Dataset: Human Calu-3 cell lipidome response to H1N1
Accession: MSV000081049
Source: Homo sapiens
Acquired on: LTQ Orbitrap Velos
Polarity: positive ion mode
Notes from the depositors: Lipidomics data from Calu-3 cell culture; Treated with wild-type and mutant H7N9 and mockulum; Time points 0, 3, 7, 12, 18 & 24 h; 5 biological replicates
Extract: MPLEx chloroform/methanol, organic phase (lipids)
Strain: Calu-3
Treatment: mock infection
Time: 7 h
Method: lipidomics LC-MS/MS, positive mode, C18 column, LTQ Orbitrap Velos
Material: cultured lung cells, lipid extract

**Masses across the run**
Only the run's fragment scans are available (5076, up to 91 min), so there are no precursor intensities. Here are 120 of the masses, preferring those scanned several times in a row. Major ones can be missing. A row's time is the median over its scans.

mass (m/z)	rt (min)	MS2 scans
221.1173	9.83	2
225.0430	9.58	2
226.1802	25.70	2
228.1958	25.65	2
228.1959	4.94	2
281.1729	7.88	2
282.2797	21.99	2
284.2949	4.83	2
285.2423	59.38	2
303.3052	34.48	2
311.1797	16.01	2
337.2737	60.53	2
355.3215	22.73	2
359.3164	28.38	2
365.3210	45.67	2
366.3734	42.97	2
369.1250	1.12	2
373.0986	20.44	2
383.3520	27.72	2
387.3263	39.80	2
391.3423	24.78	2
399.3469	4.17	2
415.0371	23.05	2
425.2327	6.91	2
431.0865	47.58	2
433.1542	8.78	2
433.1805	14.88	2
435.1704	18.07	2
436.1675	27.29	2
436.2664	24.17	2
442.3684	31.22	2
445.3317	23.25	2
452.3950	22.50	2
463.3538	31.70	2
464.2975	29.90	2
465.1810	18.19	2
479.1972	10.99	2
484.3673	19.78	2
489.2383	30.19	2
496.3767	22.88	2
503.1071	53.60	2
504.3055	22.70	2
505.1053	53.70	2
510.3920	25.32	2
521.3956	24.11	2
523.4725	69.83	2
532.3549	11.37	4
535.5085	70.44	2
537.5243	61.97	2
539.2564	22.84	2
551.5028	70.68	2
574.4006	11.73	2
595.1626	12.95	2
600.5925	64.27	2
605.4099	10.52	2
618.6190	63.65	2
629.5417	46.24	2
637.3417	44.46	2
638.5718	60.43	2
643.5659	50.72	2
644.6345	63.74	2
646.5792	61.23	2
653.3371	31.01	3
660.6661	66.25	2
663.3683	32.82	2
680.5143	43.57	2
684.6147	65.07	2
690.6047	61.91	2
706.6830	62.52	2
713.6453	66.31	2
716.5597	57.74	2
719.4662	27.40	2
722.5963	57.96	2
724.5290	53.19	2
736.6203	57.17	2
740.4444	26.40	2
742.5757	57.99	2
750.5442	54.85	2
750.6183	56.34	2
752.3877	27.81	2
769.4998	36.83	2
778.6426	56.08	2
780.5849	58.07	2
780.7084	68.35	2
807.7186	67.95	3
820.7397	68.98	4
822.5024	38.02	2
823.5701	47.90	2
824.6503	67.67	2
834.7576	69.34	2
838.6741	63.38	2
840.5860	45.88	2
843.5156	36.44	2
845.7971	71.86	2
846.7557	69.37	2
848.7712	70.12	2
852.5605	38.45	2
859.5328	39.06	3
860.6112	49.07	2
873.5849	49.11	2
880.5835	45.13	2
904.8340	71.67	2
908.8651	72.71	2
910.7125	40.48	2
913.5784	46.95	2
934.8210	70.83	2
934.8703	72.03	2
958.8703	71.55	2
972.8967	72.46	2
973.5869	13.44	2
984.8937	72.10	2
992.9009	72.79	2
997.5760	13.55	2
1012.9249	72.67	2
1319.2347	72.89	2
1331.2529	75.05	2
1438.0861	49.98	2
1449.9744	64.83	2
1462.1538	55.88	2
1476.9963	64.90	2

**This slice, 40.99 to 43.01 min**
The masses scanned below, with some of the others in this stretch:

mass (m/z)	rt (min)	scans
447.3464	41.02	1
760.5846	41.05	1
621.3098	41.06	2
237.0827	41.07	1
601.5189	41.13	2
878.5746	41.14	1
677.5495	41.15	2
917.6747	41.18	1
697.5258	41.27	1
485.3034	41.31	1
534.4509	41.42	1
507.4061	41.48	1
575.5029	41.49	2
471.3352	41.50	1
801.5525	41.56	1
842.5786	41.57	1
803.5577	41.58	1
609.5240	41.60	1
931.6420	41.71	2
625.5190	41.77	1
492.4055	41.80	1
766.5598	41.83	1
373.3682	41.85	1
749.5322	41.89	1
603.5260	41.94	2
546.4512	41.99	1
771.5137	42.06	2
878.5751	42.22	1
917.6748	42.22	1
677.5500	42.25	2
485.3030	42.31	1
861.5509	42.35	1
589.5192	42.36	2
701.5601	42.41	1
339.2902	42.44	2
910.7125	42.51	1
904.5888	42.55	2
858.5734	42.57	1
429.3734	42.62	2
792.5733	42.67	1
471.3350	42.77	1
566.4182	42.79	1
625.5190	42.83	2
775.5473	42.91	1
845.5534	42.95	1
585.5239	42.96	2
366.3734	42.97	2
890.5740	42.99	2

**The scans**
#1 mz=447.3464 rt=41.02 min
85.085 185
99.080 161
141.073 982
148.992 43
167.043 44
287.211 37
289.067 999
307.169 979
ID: Ion formula probably C28H47O4+. This scan alone may not settle the call. Some main peaks are unassigned, so the spectrum may be mixed.

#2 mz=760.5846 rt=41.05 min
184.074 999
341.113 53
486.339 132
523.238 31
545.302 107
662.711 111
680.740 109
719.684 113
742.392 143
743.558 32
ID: PC 34:1, C42H82NO8P, [M+H]+; phosphatidylcholine by its class-specific fragments. Only the total of carbons and double bonds is known.
Fragment ions:
  184.074: C5H15NO4P+

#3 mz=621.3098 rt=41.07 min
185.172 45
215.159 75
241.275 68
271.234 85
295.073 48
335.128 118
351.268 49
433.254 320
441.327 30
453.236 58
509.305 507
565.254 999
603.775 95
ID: The ion is C33H51O7P2+. This scan alone may not settle the call.

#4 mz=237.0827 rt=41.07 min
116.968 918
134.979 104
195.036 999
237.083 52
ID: Reads as inorganic or metal-containing ion.

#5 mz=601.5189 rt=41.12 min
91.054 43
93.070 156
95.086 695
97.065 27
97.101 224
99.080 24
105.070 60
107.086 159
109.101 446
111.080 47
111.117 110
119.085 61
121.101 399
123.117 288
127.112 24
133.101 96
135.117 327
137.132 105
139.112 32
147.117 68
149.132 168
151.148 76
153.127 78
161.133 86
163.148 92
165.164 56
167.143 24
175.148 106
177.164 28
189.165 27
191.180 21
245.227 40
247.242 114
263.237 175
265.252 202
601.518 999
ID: Likely formula C39H70O5 ([M+H-H2O]+, ion C39H69O4+).
Fragment ions:
  601.518: C39H69O4+ precursor
  265.252: C18H33O+
  263.237: C18H31O+
  247.242: C18H31+
  245.227: C18H29+
  177.164: C13H21+
  175.148: C13H19+
  165.164: C12H21+
  163.148: C12H19+
  161.133: C12H17+
  153.127: C10H17O+
  151.148: C11H19+
  149.132: C11H17+
  147.117: C11H15+
  139.112: C9H15O+
  137.132: C10H17+
  135.117: C10H15+
  133.101: C10H13+
  123.117: C9H15+
  121.101: C9H13+
  119.085: C9H11+
  111.117: C8H15+
  111.080: C7H11O+
  109.101: C8H13+
  107.086: C8H11+
  105.070: C8H9+
  97.101: C7H13+
  95.086: C7H11+
  93.070: C7H9+
  91.054: C7H7+

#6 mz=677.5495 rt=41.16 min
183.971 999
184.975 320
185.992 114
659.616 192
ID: Ion formula probably C37H76N2O6P+. What was isolated is the M+2 isotope of that ion.

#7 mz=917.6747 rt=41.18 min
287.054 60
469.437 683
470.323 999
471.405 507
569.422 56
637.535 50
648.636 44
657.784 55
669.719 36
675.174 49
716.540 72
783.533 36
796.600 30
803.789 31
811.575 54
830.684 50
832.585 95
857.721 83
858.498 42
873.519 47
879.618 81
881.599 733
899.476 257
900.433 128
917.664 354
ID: Tentatively the lipid PE 48:8 (C53H90NO8P, [M+NH4]+).
Fragment ions:
  917.664: C53H94N2O8P+ precursor
  832.585: C48H83NO8P+
  716.540: C43H75NO5P+
  471.405: C28H55O5+
  470.323: C22H49NO7P+
  469.437: C28H57N2O3+

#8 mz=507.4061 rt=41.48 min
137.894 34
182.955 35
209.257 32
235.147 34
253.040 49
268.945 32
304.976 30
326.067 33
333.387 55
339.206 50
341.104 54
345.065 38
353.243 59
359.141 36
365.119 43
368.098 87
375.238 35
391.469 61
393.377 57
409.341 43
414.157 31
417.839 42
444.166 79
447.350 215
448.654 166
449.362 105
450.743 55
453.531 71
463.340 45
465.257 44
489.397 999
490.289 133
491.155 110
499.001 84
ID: Tentative formulas, best first: C30H56N2O2P+ 0.10.

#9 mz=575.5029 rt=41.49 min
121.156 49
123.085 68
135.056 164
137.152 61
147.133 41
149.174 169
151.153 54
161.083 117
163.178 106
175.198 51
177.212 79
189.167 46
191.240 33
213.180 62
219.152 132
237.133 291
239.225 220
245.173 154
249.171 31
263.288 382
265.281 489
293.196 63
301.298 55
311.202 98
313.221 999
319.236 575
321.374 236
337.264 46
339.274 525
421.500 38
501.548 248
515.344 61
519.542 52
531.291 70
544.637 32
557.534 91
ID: The ion is C37H67O4+. This scan alone may not settle the call.

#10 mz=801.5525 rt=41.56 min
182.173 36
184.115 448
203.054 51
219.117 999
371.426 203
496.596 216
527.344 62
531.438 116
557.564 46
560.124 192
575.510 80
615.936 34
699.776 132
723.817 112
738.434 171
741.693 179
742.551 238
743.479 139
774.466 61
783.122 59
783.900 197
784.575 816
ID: Ion formula probably C48H73N4O6+. Another ion of the same compound would help confirm this. Some main peaks are unassigned, so the spectrum may be mixed.

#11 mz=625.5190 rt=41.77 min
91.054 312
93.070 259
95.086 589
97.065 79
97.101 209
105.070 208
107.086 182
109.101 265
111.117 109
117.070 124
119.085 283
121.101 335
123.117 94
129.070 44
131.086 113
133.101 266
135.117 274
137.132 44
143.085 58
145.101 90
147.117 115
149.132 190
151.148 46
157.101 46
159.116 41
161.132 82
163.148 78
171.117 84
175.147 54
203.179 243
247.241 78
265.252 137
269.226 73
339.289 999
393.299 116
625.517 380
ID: The ion is C41H69O4+. Class: Glycerolipids.
Fragment ions:
  625.517: C41H69O4+ precursor
  393.299: C24H41O4+
  339.289: C21H39O3+
  269.226: C20H29+
  265.252: C18H33O+
  247.241: C18H31+
  203.179: C15H23+
  171.117: C13H15+
  163.148: C12H19+
  161.132: C12H17+
  159.116: C12H15+
  157.101: C12H13+
  151.148: C11H19+
  149.132: C11H17+
  147.117: C11H15+
  145.101: C11H13+
  143.085: C11H11+
  137.132: C10H17+
  135.117: C10H15+
  133.101: C10H13+
  131.086: C10H11+
  129.070: C10H9+
  123.117: C9H15+
  121.101: C9H13+
  119.085: C9H11+
  117.070: C9H9+
  111.117: C8H15+
  109.101: C8H13+
  107.086: C8H11+
  105.070: C8H9+
  97.101: C7H13+
  97.065: C6H9O+
  95.086: C7H11+
  93.070: C7H9+
  91.054: C7H7+

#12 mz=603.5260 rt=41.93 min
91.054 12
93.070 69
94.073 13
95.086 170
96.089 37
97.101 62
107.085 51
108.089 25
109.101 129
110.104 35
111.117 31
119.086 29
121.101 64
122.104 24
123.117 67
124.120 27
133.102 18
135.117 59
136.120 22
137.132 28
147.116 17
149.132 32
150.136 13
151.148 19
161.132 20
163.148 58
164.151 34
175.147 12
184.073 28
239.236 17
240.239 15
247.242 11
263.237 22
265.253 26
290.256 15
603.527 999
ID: Low-mass fragments fit 163.148 C12H19+, 151.148 C11H19+, 149.132 C11H17+, 147.116 C11H15+, 137.132 C10H17+, 135.117 C10H15+, 133.102 C10H13+, 123.117 C9H15+, 121.101 C9H13+, 119.086 C9H11+, 111.117 C8H15+, 109.101 C8H13+, 107.085 C8H11+, 97.101 C7H13+, 95.086 C7H11+, 93.070 C7H9+, 91.054 C7H7+.

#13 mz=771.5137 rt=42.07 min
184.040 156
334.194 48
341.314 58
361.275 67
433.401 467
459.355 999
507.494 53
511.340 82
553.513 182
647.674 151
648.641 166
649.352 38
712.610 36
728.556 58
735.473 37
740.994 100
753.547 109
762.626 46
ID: Ion formula probably C40H77NaO10P+. This scan alone may not settle the call.

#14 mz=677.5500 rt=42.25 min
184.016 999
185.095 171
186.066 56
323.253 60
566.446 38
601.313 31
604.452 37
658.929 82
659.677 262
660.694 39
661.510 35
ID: Reads as inorganic or metal-containing ion. This scan alone may not settle the call.

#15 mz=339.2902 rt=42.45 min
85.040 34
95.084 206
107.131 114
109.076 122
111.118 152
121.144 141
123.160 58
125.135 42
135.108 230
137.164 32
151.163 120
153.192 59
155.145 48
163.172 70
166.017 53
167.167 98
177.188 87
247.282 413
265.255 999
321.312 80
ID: The ion is C21H39O3+. This scan alone may not settle the call.

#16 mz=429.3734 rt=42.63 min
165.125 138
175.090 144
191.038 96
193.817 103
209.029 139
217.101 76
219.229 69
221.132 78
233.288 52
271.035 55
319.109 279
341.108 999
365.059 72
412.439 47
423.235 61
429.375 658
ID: Ion formula probably C29H49O2+. This scan alone may not settle the call. Some main peaks are unassigned, so the spectrum may be mixed.

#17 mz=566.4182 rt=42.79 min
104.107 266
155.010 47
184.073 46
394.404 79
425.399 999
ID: Fragments are those of a lysophosphatidylethanolamine. Mass fits LPE 24:0, C29H60NO7P, as [M+H]+. Branching and the place of the chain on the backbone are not determined.
Fragment ions:
  425.399: C27H53O3+
  394.404: C26H52NO+
  155.010: C3H8O5P+

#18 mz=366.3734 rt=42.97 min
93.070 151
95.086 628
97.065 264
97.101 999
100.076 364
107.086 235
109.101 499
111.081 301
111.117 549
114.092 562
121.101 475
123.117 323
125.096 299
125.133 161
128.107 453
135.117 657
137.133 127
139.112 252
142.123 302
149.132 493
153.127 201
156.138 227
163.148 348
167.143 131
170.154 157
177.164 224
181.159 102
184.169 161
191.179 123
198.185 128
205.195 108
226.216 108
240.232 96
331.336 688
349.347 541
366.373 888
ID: Likely formula C24H47NO ([M+H]+, ion C24H48NO+). Class: Fatty Acyls.
Fragment ions:
  366.373: C24H48NO+ precursor
  349.347: C24H45O+
  331.336: C24H43+
  240.232: C15H30NO+
  226.216: C14H28NO+
  198.185: C12H24NO+
  191.179: C14H23+
  184.169: C11H22NO+
  181.159: C12H21O+
  177.164: C13H21+
  170.154: C10H20NO+
  167.143: C11H19O+
  163.148: C12H19+
  156.138: C9H18NO+
  153.127: C10H17O+
  149.132: C11H17+
  142.123: C8H16NO+
  139.112: C9H15O+
  137.133: C10H17+
  135.117: C10H15+
  128.107: C7H14NO+
  125.133: C9H17+
  125.096: C8H13O+
  123.117: C9H15+
  121.101: C9H13+
  114.092: C6H12NO+
  111.117: C8H15+
  111.081: C7H11O+
  109.101: C8H13+
  107.086: C8H11+
  100.076: C5H10NO+
  97.101: C7H13+
  97.065: C6H9O+
  95.086: C7H11+
  93.070: C7H9+

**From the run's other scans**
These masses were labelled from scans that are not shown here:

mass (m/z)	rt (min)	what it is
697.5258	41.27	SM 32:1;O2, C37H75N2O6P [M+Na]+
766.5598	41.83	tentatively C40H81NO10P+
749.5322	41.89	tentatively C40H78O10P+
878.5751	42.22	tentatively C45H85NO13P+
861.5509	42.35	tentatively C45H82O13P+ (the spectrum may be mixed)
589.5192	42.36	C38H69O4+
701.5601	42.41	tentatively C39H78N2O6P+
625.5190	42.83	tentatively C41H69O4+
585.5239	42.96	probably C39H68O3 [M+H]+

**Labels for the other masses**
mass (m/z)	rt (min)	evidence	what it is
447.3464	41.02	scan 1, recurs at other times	tentatively C28H47O4+ (the spectrum may be mixed) (perhaps background, or a peak's tail)
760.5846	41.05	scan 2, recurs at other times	PC 34:1, C42H82NO8P [M+H]+ (perhaps background, or a peak's tail)
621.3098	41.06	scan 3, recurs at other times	probably C33H51O7P2+ (perhaps background, or a peak's tail)
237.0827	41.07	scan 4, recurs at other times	probably an inorganic or metal-containing ion (perhaps background, or a peak's tail)
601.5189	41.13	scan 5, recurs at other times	probably C39H70O5 [M+H-H2O]+ (perhaps background, or a peak's tail)
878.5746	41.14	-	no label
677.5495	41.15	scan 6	perhaps an isotope peak of C37H76N2O6P+
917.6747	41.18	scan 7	tentatively PE 48:8, C53H90NO8P [M+NH4]+
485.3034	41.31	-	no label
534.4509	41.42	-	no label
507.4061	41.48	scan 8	no label
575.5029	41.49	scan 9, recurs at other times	probably C37H67O4+ (perhaps background, or a peak's tail)
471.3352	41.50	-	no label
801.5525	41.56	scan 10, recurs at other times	tentatively C48H73N4O6+ (the spectrum may be mixed) (perhaps background, or a peak's tail)
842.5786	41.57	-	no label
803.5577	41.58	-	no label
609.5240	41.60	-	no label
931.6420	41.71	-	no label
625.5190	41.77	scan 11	C41H69O4+
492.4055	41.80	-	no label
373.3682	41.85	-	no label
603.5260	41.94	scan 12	no label
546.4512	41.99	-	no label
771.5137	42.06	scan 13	tentatively C40H77NaO10P+
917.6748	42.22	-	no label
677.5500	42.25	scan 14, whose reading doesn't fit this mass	no label
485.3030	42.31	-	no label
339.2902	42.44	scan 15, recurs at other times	probably C21H39O3+ (perhaps background, or a peak's tail)
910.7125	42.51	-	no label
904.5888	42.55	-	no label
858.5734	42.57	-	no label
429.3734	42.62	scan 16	tentatively C29H49O2+ (the spectrum may be mixed)
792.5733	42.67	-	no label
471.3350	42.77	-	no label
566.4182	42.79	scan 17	LPE 24:0, C29H60NO7P [M+H]+
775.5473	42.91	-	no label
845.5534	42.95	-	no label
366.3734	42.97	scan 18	probably C24H47NO [M+H]+
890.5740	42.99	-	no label